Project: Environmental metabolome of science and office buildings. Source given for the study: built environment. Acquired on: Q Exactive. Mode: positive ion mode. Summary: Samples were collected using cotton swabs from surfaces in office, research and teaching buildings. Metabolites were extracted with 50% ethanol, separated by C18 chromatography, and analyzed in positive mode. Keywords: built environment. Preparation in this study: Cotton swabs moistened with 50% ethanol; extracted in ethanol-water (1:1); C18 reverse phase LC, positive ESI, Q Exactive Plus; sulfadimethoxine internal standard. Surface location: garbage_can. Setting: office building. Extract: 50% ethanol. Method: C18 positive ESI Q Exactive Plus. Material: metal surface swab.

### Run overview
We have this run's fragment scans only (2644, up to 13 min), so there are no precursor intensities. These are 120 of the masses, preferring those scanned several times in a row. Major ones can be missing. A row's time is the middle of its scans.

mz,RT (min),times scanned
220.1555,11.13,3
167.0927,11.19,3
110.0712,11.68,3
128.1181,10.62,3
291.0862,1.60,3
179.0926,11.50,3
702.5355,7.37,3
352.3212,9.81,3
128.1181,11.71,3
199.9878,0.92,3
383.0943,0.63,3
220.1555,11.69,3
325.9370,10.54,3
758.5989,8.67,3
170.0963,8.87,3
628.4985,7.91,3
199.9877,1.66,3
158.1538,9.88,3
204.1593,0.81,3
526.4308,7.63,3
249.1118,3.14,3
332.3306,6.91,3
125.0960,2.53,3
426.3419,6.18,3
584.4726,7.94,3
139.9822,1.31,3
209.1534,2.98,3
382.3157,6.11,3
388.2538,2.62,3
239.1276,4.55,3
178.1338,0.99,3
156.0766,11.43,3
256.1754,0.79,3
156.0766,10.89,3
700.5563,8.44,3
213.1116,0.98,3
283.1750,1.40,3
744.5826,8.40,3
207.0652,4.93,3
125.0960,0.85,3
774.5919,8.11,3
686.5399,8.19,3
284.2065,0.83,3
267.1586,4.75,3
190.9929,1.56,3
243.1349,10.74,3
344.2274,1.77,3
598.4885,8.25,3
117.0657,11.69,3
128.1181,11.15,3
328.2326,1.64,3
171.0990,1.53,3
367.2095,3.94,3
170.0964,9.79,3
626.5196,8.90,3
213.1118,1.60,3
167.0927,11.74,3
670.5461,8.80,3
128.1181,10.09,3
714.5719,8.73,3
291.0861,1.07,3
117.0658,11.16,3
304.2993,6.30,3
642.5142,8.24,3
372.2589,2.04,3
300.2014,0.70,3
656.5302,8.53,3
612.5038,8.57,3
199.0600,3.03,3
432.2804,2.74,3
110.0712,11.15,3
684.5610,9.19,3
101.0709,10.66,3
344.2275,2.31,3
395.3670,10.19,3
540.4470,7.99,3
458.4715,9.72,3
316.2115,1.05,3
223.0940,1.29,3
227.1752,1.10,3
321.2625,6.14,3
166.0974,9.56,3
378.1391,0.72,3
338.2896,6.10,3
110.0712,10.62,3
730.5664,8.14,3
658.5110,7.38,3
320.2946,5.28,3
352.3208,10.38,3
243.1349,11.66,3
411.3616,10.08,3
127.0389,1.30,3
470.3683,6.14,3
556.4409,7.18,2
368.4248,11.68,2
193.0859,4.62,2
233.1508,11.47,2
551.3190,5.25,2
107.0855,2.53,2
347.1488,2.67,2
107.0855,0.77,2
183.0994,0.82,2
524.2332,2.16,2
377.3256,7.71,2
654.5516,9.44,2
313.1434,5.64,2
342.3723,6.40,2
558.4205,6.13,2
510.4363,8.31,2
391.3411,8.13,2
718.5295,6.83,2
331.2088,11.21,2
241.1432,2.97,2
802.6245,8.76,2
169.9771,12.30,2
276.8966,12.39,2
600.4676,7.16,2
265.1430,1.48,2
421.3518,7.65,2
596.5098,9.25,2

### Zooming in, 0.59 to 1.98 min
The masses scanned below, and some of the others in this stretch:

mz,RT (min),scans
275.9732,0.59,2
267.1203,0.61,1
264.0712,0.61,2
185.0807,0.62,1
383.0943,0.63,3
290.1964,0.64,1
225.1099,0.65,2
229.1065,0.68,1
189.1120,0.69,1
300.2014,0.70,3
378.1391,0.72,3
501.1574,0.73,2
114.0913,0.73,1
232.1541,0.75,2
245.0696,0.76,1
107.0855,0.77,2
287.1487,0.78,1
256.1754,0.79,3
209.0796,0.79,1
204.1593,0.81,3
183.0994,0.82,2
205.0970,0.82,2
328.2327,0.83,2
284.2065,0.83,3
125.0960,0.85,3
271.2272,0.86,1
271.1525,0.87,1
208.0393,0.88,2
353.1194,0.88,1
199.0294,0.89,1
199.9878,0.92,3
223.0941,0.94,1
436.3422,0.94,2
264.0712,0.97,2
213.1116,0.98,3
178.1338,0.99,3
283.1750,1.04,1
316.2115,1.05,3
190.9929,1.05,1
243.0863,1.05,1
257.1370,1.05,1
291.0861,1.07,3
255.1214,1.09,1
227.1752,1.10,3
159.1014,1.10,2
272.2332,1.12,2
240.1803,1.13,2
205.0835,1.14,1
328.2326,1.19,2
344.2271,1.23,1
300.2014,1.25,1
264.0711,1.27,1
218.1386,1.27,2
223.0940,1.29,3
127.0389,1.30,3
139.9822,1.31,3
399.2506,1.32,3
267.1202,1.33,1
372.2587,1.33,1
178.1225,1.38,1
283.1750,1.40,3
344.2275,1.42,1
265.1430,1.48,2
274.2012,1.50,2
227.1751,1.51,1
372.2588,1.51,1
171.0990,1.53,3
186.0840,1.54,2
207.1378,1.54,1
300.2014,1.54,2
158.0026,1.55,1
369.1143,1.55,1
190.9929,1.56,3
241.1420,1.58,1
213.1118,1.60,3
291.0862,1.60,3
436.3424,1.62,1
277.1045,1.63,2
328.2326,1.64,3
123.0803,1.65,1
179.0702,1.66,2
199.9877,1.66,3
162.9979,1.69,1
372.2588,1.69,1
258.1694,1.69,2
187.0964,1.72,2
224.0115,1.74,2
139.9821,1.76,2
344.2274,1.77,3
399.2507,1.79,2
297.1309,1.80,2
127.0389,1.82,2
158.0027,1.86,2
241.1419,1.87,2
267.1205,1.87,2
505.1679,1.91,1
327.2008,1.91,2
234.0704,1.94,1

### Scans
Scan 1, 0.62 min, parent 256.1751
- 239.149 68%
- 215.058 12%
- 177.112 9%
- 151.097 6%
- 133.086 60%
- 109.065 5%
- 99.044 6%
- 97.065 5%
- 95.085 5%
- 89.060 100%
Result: [M+NH4]+ of C10H22O6; best candidate, uncertain: pentaethylene glycol, OCCOCCOCCOCCOCCO.
Candidates for C10H22O6 [M+NH4]+, with the chance of each:
pentaethylene glycol, OCCOCCOCCOCCOCCO: 0.63
other: 0.37
Fragment ions:
m/z 89.060 C4H9O2+
m/z 95.085 C7H11+
m/z 97.065 C6H9O+
m/z 99.044 C5H7O2+
m/z 109.065 C7H9O+
m/z 133.086 C6H13O3+
m/z 151.097 C6H15O4+
m/z 177.112 C8H17O4+
m/z 239.149 C10H23O6+

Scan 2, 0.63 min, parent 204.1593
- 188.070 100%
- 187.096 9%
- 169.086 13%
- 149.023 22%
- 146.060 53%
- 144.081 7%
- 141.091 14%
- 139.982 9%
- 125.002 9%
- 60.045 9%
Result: Tentative composition C10H22NO3+. Another ion of the same compound would help confirm this. Some main peaks are unassigned, so the spectrum may be mixed.

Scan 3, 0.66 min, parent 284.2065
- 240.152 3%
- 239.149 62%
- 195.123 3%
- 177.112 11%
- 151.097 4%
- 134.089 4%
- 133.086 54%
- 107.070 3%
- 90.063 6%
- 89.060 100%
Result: [M+NH4]+ of C12H26O6; best candidate, uncertain: 3,6,9,12,15-Pentaoxaheptadecan-1-ol, CCOCCOCCOCCOCCOCCO. Class: Organooxygen compounds.
Candidates for C12H26O6 [M+NH4]+, with the chance of each:
3,6,9,12,15-Pentaoxaheptadecan-1-ol, CCOCCOCCOCCOCCOCCO: 0.55
other: 0.45
Fragment ions:
m/z 89.060 C4H9O2+
m/z 133.086 C6H13O3+
m/z 239.149 C10H23O6+

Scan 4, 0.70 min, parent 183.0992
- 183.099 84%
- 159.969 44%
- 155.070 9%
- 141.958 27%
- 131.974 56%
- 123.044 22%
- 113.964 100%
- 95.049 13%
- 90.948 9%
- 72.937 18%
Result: Tentative composition C6H11N6O+. A better scan would help confirm this. Some main peaks are unassigned, so the spectrum may be mixed.

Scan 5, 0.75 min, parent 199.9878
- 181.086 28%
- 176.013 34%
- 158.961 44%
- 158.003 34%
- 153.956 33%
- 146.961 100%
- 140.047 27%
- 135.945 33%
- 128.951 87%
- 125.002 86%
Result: Probably not a sample metabolite as such: iron adduct ion, FeC5H8N2O3+.

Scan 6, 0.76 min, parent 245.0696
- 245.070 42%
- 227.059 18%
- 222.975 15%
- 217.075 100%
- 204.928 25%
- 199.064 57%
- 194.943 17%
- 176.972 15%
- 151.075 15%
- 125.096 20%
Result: Likely metal adduct ion. A better scan would help confirm this.

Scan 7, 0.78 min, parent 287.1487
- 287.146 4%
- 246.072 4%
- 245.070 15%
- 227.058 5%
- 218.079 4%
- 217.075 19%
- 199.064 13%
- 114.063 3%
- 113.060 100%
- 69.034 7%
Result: [M+H]+ of C14H22O6, probably C=C(C)C(=O)OCCOCCOCCOC(=O)C(=C)C.
Candidates for C14H22O6 [M+H]+, with the chance of each:
C=C(C)C(=O)OCCOCCOCCOC(=O)C(=C)C: 0.75
other: 0.25
Fragment ions:
m/z 69.034 C4H5O+ from *C(=O)C(=C)C
m/z 113.060 C6H9O2+ from *CCOC(=O)C(=C)C
m/z 287.146 precursor

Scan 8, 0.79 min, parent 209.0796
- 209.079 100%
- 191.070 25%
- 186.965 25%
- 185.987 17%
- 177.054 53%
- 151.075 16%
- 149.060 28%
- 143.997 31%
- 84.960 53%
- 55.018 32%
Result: [M+H]+ of C11H12O4; best candidate, uncertain: Sinapaldehyde, COc1cc(C=CC=O)cc(OC)c1O.
Candidates for C11H12O4 [M+H]+, with the chance of each:
Sinapaldehyde, COc1cc(C=CC=O)cc(OC)c1O: 0.56
other: 0.44
Fragment ions:
m/z 55.018 C3H3O+
m/z 149.060 C9H9O2+
m/z 151.075 C9H11O2+
m/z 177.054 C10H9O3+
m/z 191.070 C11H11O3+
m/z 209.079 precursor

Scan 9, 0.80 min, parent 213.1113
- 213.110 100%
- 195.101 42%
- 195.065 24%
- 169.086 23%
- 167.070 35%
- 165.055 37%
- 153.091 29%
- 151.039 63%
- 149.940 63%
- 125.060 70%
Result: Mass differences fit H2O to 195.101, C2H6O to 167.070, C2H4O2 to 153.091. Fragments with one fitting formula: 169.086 C9H13O3+, 167.070 C9H11O3+, 153.091 C9H13O2+, 125.060 C7H9O2+. No formula scored well. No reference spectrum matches.

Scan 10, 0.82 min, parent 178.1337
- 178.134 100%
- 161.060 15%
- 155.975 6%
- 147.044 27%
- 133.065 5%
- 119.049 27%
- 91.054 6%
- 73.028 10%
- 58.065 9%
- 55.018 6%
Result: Tentative composition C10H16N3+. This spectrum alone may not be enough to confirm it.

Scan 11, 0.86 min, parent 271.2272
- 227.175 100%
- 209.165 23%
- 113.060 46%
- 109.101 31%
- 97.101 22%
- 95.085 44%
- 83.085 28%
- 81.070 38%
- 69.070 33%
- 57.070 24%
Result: C16H31O3+; most likely C16H30O3 as [M+H]+. No structure assigned.
Fragment ions:
m/z 57.070 C4H9+
m/z 69.070 C5H9+
m/z 81.070 C6H9+
m/z 83.085 C6H11+
m/z 95.085 C7H11+
m/z 97.101 C7H13+
m/z 109.101 C8H13+
m/z 113.060 C6H9O2+

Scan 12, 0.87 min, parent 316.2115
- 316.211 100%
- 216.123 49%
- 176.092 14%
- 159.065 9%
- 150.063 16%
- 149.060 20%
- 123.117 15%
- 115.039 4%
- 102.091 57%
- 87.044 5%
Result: [M+H]+ of C16H29NO5; a weak lead is COC(=O)CCC(=O)OCCN1C(C)(C)CC(O)CC1(C)C or something close to it.
Candidates for C16H29NO5 [M+H]+, with the chance of each:
COC(=O)CCC(=O)OCCN1C(C)(C)CC(O)CC1(C)C: 0.41
C=C(CC(=O)OC)OOCCN1C(C)(C)CC(O)CC1(C)C: 0.07
COC(=O)CCC(=O)OCCN1C(C)(C)CCC(O)C1(C)C: 0.05
other: 0.47
Fragment ions:
m/z 87.044 C4H7O2+
m/z 102.091 C5H12NO+
m/z 115.039 C5H7O3+
m/z 123.117 C9H15+
m/z 149.060 C9H9O2+
m/z 159.065 C7H11O4+
m/z 176.092 C7H14NO4+
m/z 216.123 C10H18NO4+
m/z 316.211 precursor

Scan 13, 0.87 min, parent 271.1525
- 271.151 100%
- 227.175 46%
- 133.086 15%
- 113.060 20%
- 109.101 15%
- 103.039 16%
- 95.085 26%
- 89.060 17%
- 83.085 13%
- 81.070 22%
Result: Fragments with one fitting formula: 133.086 C6H13O3+, 113.060 C6H9O2+, 109.101 C8H13+, 103.039 C4H7O3+, 95.085 C7H11+, 89.060 C4H9O2+, 83.085 C6H11+, 81.070 C6H9+. Possible markers: 133.086 (polyethylene glycol unit), 89.060 (polyethylene glycol unit). No formula scored well. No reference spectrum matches.

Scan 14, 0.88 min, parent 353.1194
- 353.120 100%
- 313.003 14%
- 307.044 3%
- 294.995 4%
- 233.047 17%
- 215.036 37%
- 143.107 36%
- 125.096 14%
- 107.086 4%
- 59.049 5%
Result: C15H22NaO8+; most likely C15H22O8 as [M+Na]+. No structure assigned.

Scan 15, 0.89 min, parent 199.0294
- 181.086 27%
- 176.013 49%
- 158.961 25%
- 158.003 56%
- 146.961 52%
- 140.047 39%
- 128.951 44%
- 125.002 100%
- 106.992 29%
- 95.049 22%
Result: No formula scored well. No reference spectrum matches.

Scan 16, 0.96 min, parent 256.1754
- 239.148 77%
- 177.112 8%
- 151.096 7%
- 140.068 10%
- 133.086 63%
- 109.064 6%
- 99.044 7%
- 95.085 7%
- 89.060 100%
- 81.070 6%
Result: [M+NH4]+ of C10H22O6, probably pentaethylene glycol, OCCOCCOCCOCCOCCO. Class: Organooxygen compounds.
Candidates for C10H22O6 [M+NH4]+, with the chance of each:
pentaethylene glycol, OCCOCCOCCOCCOCCO: 0.79
other: 0.21
Fragment ions:
m/z 81.070 C6H9+
m/z 89.060 C4H9O2+ from *CCOCCO
m/z 95.085 C7H11+
m/z 99.044 C5H7O2+
m/z 109.064 C7H9O+
m/z 133.086 C6H13O3+ from *CCOCCOCCO
m/z 151.096 C6H15O4+ from *OCCOCCOCCO
m/z 177.112 C8H17O4+ from *CCOCCOCCOCCO
m/z 239.148 C10H23O6+

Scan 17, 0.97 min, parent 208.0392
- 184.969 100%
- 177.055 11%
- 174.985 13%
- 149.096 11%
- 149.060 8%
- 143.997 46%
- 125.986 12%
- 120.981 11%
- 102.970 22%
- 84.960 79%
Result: No formula scored well. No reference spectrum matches.

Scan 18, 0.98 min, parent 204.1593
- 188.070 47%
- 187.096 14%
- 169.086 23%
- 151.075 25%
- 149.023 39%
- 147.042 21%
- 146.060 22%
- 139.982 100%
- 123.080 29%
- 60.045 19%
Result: Tentative composition C10H22NO3+. A better scan would help confirm this. Some main peaks are unassigned, so the spectrum may be mixed.

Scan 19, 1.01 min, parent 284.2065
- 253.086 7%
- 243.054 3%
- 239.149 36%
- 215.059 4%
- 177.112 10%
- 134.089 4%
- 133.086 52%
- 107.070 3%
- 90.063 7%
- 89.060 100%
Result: [M+NH4]+ of C12H26O6; best candidate, uncertain: 3,6,9,12,15-Pentaoxaheptadecan-1-ol, CCOCCOCCOCCOCCOCCO. Class: Organooxygen compounds.
Candidates for C12H26O6 [M+NH4]+, with the chance of each:
3,6,9,12,15-Pentaoxaheptadecan-1-ol, CCOCCOCCOCCOCCOCCO: 0.54
other: 0.46
Fragment ions:
m/z 89.060 C4H9O2+
m/z 133.086 C6H13O3+
m/z 239.149 C10H23O6+

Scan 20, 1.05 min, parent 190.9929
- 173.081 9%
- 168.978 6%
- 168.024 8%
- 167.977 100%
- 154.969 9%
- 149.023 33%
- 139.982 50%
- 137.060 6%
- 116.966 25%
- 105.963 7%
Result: Likely inorganic or metal-containing ion.

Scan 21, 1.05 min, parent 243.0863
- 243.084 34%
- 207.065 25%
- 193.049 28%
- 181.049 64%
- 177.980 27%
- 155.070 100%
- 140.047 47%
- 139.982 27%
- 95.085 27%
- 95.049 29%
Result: [M+H]+ of C11H14O6; best candidate, uncertain: 2,3-dihydroxy-1-(4-hydroxy-3,5-dimethoxyphenyl)propan-1-one, COc1cc(C(=O)C(O)CO)cc(OC)c1O.
Candidates for C11H14O6 [M+H]+, with the chance of each:
2,3-dihydroxy-1-(4-hydroxy-3,5-dimethoxyphenyl)propan-1-one, COc1cc(C(=O)C(O)CO)cc(OC)c1O: 0.60
methyl 2-hydroxy-2-(4-hydroxy-3,5-dimethoxyphenyl)acetate, COC(=O)C(O)c1cc(OC)c(O)c(OC)c1: 0.04
other: 0.36
Fragment ions:
m/z 95.049 C6H7O+
m/z 95.085 C7H11+
m/z 140.047 C7H8O3+•
m/z 155.070 C8H11O3+
m/z 181.049 C9H9O4+
m/z 193.049 C10H9O4+
m/z 207.065 C11H11O4+
m/z 243.084 precursor

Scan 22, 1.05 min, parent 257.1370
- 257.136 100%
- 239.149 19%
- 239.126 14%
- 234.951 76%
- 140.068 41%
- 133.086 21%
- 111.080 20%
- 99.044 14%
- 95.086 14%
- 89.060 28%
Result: Mass differences fit H2O to 239.126, C6H10O4 to 111.080. Fragments with one fitting formula: 133.086 C6H13O3+, 111.080 C7H11O+, 99.044 C5H7O2+, 95.086 C7H11+, 89.060 C4H9O2+. Possible markers: 133.086 (polyethylene glycol unit), 89.060 (polyethylene glycol unit). No formula scored well. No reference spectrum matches.

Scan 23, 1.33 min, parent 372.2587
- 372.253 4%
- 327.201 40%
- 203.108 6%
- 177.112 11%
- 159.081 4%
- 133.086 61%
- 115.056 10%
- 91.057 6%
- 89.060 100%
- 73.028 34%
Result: C16H38NO8+; most likely C16H34O8 as [M+NH4]+. No structure assigned. Class: Organooxygen compounds.
Fragment ions:
m/z 73.028 C3H5O2+
m/z 89.060 C4H9O2+
m/z 133.086 C6H13O3+
m/z 177.112 C8H17O4+
m/z 327.201 C14H31O8+

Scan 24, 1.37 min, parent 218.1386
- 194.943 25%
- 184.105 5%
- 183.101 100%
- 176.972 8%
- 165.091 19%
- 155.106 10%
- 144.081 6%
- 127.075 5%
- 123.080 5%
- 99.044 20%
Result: C10H20NO4+; most likely C10H16O4 as [M+NH4]+. No structure assigned.
Fragment ions:
m/z 99.044 C5H7O2+
m/z 123.080 C8H11O+
m/z 127.075 C7H11O2+
m/z 155.106 C9H15O2+
m/z 165.091 C10H13O2+
m/z 183.101 C10H15O3+

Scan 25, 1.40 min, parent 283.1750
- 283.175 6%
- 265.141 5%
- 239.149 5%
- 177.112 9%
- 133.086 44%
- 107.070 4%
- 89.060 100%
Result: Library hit: Hexaethylene glycol; C12H26O7; [M+H]+; OCCOCCOCCOCCOCCOCCO.
Fragment ions:
m/z 89.060 C4H9O2+ from *CCOCCO
m/z 133.086 C6H13O3+ from *CCOCCOCCO
m/z 177.112 C8H17O4+ from *CCOCCOCCOCCO
m/z 239.149 C10H23O6+
m/z 283.175 precursor

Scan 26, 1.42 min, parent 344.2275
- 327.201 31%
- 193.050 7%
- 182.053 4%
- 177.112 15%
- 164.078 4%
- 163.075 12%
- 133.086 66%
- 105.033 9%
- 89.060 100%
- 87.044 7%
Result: [M+NH4]+ of C14H30O8: heptaethylene glycol, OCCOCCOCCOCCOCCOCCOCCO. Class: Organooxygen compounds.
Candidates for C14H30O8 [M+NH4]+, with the chance of each:
heptaethylene glycol, OCCOCCOCCOCCOCCOCCOCCO: 0.94
other: 0.06
Fragment ions:
m/z 87.044 C4H7O2+
m/z 89.060 C4H9O2+ from *CCOCCO
m/z 105.033 C7H5O+
m/z 133.086 C6H13O3+ from *CCOCCOCCO
m/z 163.075 C10H11O2+
m/z 177.112 C8H17O4+ from *CCOCCOCCOCCO
m/z 327.201 C14H31O8+

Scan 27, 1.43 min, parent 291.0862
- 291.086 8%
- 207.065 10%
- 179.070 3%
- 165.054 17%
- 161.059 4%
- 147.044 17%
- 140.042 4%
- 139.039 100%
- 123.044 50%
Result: Putatively epicatechin (C15H14O6, [M+H]+): Oc1cc(O)c2c(c1)OC(c1ccc(O)c(O)c1)C(O)C2 The spectrum does not separate it from 3`,4,4`,5,7-Pentahydroxyflavan (Oc1cc(O)c2c(c1)OC(c1ccc(O)c(O)c1)CC2O). (Phenylpropanoids and polyketides > Flavonoids).
Fragment ions:
m/z 123.044 C7H7O2+
m/z 139.039 C7H7O3+
m/z 147.044 C9H7O2+
m/z 161.059 C10H9O2+
m/z 165.054 C9H9O3+
m/z 179.070 C10H11O3+
m/z 207.065 C11H11O4+
m/z 291.086 precursor

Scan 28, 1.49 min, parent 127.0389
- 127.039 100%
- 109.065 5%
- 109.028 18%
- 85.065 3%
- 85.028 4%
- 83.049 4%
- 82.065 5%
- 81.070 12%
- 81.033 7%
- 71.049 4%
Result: The ion is C6H7O3+.
Fragment ions:
m/z 71.049 C4H7O+
m/z 81.033 C5H5O+
m/z 83.049 C5H7O+
m/z 85.028 C4H5O2+
m/z 109.028 C6H5O2+
m/z 127.039 precursor

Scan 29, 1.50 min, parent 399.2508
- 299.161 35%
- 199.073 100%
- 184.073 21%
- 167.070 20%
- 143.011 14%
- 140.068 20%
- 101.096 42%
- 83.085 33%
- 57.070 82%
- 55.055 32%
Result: [M+H]+ of C18H39O7P: Tri(butoxyethyl)phosphate, CCCCOCCOP(=O)(OCCOCCCC)OCCOCCCC, or an isomer much like it. Class: Organic phosphoric acids and derivatives.
Candidates for C18H39O7P [M+H]+, with the chance of each:
Tri(butoxyethyl)phosphate, CCCCOCCOP(=O)(OCCOCCCC)OCCOCCCC: 0.47
other: 0.53
Fragment ions:
m/z 55.055 C4H7+
m/z 57.070 C4H9+
m/z 83.085 C6H11+
m/z 101.096 C6H13O+
m/z 143.011 C2H8O5P+
m/z 167.070 C9H11O3+
m/z 199.073 C6H16O5P+
m/z 299.161 C12H28O6P+

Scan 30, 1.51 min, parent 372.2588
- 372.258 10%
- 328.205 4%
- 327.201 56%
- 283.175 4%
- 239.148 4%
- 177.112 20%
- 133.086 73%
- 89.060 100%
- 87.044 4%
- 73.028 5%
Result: C16H38NO8+; most likely C16H34O8 as [M+NH4]+. No structure assigned. Class: Organooxygen compounds.
Candidates for C16H34O8 [M+NH4]+, with the chance of each:
CCOCCOCCOCCOCCOCCOCCOCCO: 0.20
other: 0.80
Fragment ions:
m/z 73.028 C3H5O2+
m/z 89.060 C4H9O2+
m/z 133.086 C6H13O3+
m/z 177.112 C8H17O4+
m/z 327.201 C14H31O8+
m/z 372.258 precursor

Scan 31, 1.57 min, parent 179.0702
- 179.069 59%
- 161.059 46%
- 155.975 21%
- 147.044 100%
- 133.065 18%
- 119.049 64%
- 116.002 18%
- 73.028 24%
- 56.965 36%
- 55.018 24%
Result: C10H11O3+; most likely C10H10O3 as [M+H]+. No structure assigned.
Candidates for C10H10O3 [M+H]+, with the chance of each:
Coniferyl aldehyde, COc1cc(C=CC=O)ccc1O: 0.16
3-(3-hydroxy-4-methoxyphenyl)prop-2-enal, COc1ccc(C=CC=O)cc1O: 0.05
Methyl 4-hydroxycinnamate, COC(=O)C=Cc1ccc(O)cc1: 0.05
other: 0.74
Fragment ions:
m/z 55.018 C3H3O+
m/z 73.028 C3H5O2+
m/z 119.049 C8H7O+
m/z 133.065 C9H9O+
m/z 147.044 C9H7O2+
m/z 161.059 C10H9O2+
m/z 179.069 precursor

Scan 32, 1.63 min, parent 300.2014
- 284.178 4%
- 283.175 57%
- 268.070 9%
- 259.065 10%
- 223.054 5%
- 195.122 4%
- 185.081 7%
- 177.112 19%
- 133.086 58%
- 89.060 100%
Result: [M+NH4]+ of C12H26O7: Hexaethylene glycol, OCCOCCOCCOCCOCCOCCO. Class: Organooxygen compounds.
Candidates for C12H26O7 [M+NH4]+, with the chance of each:
Hexaethylene glycol, OCCOCCOCCOCCOCCOCCO: 0.93
other: 0.07
Fragment ions:
m/z 89.060 C4H9O2+ from *CCOCCO
m/z 133.086 C6H13O3+ from *CCOCCOCCO
m/z 283.175 C12H27O7+

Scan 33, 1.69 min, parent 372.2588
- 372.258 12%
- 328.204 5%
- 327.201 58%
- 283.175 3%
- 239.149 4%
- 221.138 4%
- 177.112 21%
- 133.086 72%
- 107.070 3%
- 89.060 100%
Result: C16H38NO8+; most likely C16H34O8 as [M+NH4]+. No structure assigned. Class: Organooxygen compounds.
Candidates for C16H34O8 [M+NH4]+, with the chance of each:
CCOCCOCCOCCOCCOCCOCCOCCO: 0.20
other: 0.80
Fragment ions:
m/z 89.060 C4H9O2+
m/z 133.086 C6H13O3+
m/z 177.112 C8H17O4+
m/z 239.149 C10H23O6+
m/z 327.201 C14H31O8+
m/z 372.258 precursor

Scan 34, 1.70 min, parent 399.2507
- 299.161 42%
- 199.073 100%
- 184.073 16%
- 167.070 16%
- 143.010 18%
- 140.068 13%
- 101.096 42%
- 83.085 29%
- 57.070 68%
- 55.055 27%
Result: [M+H]+ of C18H39O7P: Tri(butoxyethyl)phosphate, CCCCOCCOP(=O)(OCCOCCCC)OCCOCCCC, or an isomer much like it. Class: Organic phosphoric acids and derivatives.
Candidates for C18H39O7P [M+H]+, with the chance of each:
Tri(butoxyethyl)phosphate, CCCCOCCOP(=O)(OCCOCCCC)OCCOCCCC: 0.47
other: 0.53
Fragment ions:
m/z 55.055 C4H7+
m/z 57.070 C4H9+
m/z 83.085 C6H11+
m/z 101.096 C6H13O+
m/z 143.010 C2H8O5P+
m/z 167.070 C9H11O3+
m/z 199.073 C6H16O5P+
m/z 299.161 C12H28O6P+

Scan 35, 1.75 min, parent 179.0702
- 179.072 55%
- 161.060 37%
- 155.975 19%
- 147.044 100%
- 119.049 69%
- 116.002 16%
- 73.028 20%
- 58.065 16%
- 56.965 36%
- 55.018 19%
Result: C10H11O3+; most likely C10H10O3 as [M+H]+. No structure assigned.
Candidates for C10H10O3 [M+H]+, with the chance of each:
Coniferyl aldehyde, COc1cc(C=CC=O)ccc1O: 0.16
3-(3-hydroxy-4-methoxyphenyl)prop-2-enal, COc1ccc(C=CC=O)cc1O: 0.05
Methyl 4-hydroxycinnamate, COC(=O)C=Cc1ccc(O)cc1: 0.05
other: 0.74
Fragment ions:
m/z 55.018 C3H3O+
m/z 73.028 C3H5O2+
m/z 119.049 C8H7O+
m/z 147.044 C9H7O2+
m/z 161.060 C10H9O2+
m/z 179.072 precursor

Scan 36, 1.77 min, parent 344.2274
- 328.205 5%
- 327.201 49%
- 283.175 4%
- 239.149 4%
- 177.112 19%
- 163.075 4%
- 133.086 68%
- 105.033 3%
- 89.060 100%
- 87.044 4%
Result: [M+NH4]+ of C14H30O8: heptaethylene glycol, OCCOCCOCCOCCOCCOCCOCCO.
Candidates for C14H30O8 [M+NH4]+, with the chance of each:
heptaethylene glycol, OCCOCCOCCOCCOCCOCCOCCO: 0.96
other: 0.04
Fragment ions:
m/z 87.044 C4H7O2+
m/z 89.060 C4H9O2+ from *CCOCCO
m/z 133.086 C6H13O3+ from *CCOCCOCCO
m/z 163.075 C10H11O2+
m/z 177.112 C8H17O4+ from *CCOCCOCCOCCO
m/z 283.175 C12H27O7+ from *OCCOCCOCCOCCOCCOCCO
m/z 327.201 C14H31O8+

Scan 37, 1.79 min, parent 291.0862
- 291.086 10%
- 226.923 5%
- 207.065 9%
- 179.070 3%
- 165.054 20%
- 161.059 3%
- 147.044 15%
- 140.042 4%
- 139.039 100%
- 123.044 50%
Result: Putatively epicatechin (C15H14O6, [M+H]+): Oc1cc(O)c2c(c1)OC(c1ccc(O)c(O)c1)C(O)C2 Ambiguous: 3`,4,4`,5,7-Pentahydroxyflavan (Oc1cc(O)c2c(c1)OC(c1ccc(O)c(O)c1)CC2O) fits too.
Fragment ions:
m/z 123.044 C7H7O2+
m/z 139.039 C7H7O3+
m/z 147.044 C9H7O2+
m/z 161.059 C10H9O2+
m/z 165.054 C9H9O3+
m/z 179.070 C10H11O3+
m/z 207.065 C11H11O4+
m/z 291.086 precursor

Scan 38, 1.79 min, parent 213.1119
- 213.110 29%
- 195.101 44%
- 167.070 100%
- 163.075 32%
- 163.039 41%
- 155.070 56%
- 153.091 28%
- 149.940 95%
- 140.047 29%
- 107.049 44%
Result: C11H17O4+; most likely C11H16O4 as [M+H]+. No structure assigned.
Fragment ions:
m/z 107.049 C7H7O+
m/z 140.047 C7H8O3+•
m/z 153.091 C9H13O2+
m/z 155.070 C8H11O3+
m/z 163.075 C10H11O2+
m/z 167.070 C9H11O3+
m/z 195.101 C11H15O3+
m/z 213.110 precursor

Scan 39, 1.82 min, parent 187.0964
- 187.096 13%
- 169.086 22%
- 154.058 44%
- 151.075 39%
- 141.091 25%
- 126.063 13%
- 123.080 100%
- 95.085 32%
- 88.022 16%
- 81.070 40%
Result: C9H15O4+; most likely C9H14O4 as [M+H]+. No structure assigned.
Fragment ions:
m/z 81.070 C6H9+
m/z 95.085 C7H11+
m/z 123.080 C8H11O+
m/z 141.091 C8H13O2+
m/z 151.075 C9H11O2+
m/z 169.086 C9H13O3+
m/z 187.096 precursor

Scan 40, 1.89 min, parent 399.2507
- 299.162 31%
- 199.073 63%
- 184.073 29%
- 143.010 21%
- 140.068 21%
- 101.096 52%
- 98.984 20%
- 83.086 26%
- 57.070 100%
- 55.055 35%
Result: [M+H]+ of C18H39O7P: Tri(butoxyethyl)phosphate, CCCCOCCOP(=O)(OCCOCCCC)OCCOCCCC, or an isomer much like it. Class: Organic phosphoric acids and derivatives.
Candidates for C18H39O7P [M+H]+, with the chance of each:
Tri(butoxyethyl)phosphate, CCCCOCCOP(=O)(OCCOCCCC)OCCOCCCC: 0.47
other: 0.53
Fragment ions:
m/z 55.055 C4H7+
m/z 57.070 C4H9+
m/z 83.086 C6H11+
m/z 98.984 H4O4P+
m/z 101.096 C6H13O+
m/z 143.010 C2H8O5P+
m/z 199.073 C6H16O5P+
m/z 299.162 C12H28O6P+

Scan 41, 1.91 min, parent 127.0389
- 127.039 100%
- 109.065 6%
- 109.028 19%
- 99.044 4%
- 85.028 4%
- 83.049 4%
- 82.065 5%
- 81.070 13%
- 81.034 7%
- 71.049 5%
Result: The ion is C6H7O3+.
Fragment ions:
m/z 71.049 C4H7O+
m/z 81.034 C5H5O+
m/z 83.049 C5H7O+
m/z 85.028 C4H5O2+
m/z 99.044 C5H7O2+
m/z 109.028 C6H5O2+
m/z 127.039 precursor

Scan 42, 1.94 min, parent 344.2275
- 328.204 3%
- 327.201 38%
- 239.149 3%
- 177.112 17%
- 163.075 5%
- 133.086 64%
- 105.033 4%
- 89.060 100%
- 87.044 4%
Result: [M+NH4]+ of C14H30O8: heptaethylene glycol, OCCOCCOCCOCCOCCOCCOCCO. Class: Organooxygen compounds.
Candidates for C14H30O8 [M+NH4]+, with the chance of each:
heptaethylene glycol, OCCOCCOCCOCCOCCOCCOCCO: 0.96
other: 0.04
Fragment ions:
m/z 89.060 C4H9O2+ from *CCOCCO
m/z 133.086 C6H13O3+ from *CCOCCOCCO
m/z 163.075 C10H11O2+
m/z 177.112 C8H17O4+ from *CCOCCOCCOCCO
m/z 327.201 C14H31O8+

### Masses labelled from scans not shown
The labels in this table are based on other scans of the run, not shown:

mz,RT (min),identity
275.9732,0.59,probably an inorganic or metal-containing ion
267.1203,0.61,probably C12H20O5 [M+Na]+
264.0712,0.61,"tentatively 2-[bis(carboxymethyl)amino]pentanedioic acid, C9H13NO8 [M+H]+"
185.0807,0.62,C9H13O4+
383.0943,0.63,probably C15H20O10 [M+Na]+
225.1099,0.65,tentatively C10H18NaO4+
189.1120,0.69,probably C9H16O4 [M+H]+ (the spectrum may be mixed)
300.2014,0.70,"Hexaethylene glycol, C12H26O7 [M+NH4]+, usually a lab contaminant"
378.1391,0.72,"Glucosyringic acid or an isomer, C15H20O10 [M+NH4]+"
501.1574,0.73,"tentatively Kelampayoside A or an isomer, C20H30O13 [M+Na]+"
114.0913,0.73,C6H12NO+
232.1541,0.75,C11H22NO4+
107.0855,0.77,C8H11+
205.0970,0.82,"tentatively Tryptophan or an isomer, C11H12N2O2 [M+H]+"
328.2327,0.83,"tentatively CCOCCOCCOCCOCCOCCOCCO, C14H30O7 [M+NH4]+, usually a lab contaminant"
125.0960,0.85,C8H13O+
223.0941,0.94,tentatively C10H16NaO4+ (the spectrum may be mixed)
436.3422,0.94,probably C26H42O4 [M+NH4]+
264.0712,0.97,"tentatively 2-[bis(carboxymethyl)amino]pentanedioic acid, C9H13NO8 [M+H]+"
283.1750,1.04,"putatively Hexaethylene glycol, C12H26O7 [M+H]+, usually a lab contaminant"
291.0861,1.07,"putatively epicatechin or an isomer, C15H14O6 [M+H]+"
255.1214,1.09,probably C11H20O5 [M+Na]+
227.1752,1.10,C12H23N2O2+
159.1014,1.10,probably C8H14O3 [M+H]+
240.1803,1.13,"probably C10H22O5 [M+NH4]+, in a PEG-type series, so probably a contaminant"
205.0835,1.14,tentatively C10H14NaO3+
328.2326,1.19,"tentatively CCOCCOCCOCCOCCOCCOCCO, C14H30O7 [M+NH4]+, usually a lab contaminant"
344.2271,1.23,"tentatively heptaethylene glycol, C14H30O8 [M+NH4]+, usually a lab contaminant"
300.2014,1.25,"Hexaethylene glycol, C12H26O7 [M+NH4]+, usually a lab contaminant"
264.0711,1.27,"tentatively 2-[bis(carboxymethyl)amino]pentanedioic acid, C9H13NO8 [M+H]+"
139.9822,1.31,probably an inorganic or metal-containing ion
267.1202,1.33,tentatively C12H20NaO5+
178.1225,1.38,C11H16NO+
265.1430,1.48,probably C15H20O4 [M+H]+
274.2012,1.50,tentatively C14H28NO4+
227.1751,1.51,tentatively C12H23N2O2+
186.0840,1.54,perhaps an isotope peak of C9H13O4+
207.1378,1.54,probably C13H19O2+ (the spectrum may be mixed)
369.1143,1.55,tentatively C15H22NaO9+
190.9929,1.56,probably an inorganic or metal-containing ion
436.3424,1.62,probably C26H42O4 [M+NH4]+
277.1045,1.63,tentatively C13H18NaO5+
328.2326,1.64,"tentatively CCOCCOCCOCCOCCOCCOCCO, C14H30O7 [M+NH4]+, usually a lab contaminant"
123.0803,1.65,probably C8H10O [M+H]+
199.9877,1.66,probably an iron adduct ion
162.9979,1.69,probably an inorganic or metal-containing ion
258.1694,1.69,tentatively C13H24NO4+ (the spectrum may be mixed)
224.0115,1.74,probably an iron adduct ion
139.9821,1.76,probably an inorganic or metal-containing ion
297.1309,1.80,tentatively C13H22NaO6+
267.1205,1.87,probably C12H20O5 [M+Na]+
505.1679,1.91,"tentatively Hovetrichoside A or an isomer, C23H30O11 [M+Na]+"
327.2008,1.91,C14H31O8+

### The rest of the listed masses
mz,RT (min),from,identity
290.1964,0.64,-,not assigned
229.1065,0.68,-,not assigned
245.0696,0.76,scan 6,probably a metal adduct ion
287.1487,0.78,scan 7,"likely C=C(C)C(=O)OCCOCCOCCOC(=O)C(=C)C, C14H22O6 [M+H]+, usually a lab contaminant"
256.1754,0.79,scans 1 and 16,"likely pentaethylene glycol, C10H22O6 [M+NH4]+, usually a lab contaminant"
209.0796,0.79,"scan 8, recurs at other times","tentatively Sinapaldehyde, C11H12O4 [M+H]+ (perhaps background, or a peak's tail)"
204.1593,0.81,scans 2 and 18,tentatively C10H22NO3+ (the spectrum may be mixed)
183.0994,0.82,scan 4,tentatively C6H11N6O+ (the spectrum may be mixed)
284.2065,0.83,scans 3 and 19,"tentatively 3,6,9,12,15-Pentaoxaheptadecan-1-ol, C12H26O6 [M+NH4]+, usually a lab contaminant"
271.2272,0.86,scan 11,probably C16H30O3 [M+H]+
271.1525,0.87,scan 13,not assigned
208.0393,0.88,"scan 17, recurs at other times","not assigned (perhaps background, or a peak's tail)"
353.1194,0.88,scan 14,probably C15H22O8 [M+Na]+
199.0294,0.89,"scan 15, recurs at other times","not assigned (perhaps background, or a peak's tail)"
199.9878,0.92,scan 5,probably an iron adduct ion
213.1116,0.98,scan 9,not assigned
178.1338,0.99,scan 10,tentatively C10H16N3+
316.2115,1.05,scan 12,"tentatively COC(=O)CCC(=O)OCCN1C(C)(C)CC(O)CC1(C)C or an isomer, C16H29NO5 [M+H]+, usually a lab contaminant"
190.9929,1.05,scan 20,probably an inorganic or metal-containing ion
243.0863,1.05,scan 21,"tentatively 2,3-dihydroxy-1-(4-hydroxy-3,5-dimethoxyphenyl)propan-1-one, C11H14O6 [M+H]+"
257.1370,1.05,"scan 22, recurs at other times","not assigned (perhaps background, or a peak's tail)"
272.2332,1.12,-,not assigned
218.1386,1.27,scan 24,probably C10H16O4 [M+NH4]+
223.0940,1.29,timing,probably [M+Na]+ of the molecule that gives 218.1386 (C10H16O4)
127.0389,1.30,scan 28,C6H7O3+
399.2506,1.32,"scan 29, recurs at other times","Tri(butoxyethyl)phosphate or an isomer, C18H39O7P [M+H]+, usually a lab contaminant (perhaps background, or a peak's tail)"
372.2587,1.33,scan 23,"probably C16H34O8 [M+NH4]+, in a PEG-type series, so probably a contaminant"
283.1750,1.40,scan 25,"putatively Hexaethylene glycol, C12H26O7 [M+H]+, usually a lab contaminant"
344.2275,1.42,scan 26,"heptaethylene glycol, C14H30O8 [M+NH4]+, usually a lab contaminant"
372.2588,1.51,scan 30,"probably C16H34O8 [M+NH4]+, in a PEG-type series, so probably a contaminant"
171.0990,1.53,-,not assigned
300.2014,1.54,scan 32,"Hexaethylene glycol, C12H26O7 [M+NH4]+, usually a lab contaminant"
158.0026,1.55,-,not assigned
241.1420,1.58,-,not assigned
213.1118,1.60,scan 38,probably C11H16O4 [M+H]+
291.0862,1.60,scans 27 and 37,"putatively epicatechin or an isomer, C15H14O6 [M+H]+"
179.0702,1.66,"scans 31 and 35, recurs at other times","probably C10H10O3 [M+H]+ (perhaps background, or a peak's tail)"
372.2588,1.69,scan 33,"probably C16H34O8 [M+NH4]+, in a PEG-type series, so probably a contaminant"
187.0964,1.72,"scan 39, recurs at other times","probably C9H14O4 [M+H]+ (perhaps background, or a peak's tail)"
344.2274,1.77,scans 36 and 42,"heptaethylene glycol, C14H30O8 [M+NH4]+, usually a lab contaminant"
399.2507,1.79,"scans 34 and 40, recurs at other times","Tri(butoxyethyl)phosphate or an isomer, C18H39O7P [M+H]+, usually a lab contaminant (perhaps background, or a peak's tail)"
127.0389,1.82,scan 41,C6H7O3+
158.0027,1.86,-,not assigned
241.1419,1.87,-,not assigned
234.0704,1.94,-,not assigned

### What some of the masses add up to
- At 1.27 min, 2 masses probably come from one molecule, C10H16O4: 218.1386 [M+NH4]+ and 223.0940 [M+Na]+.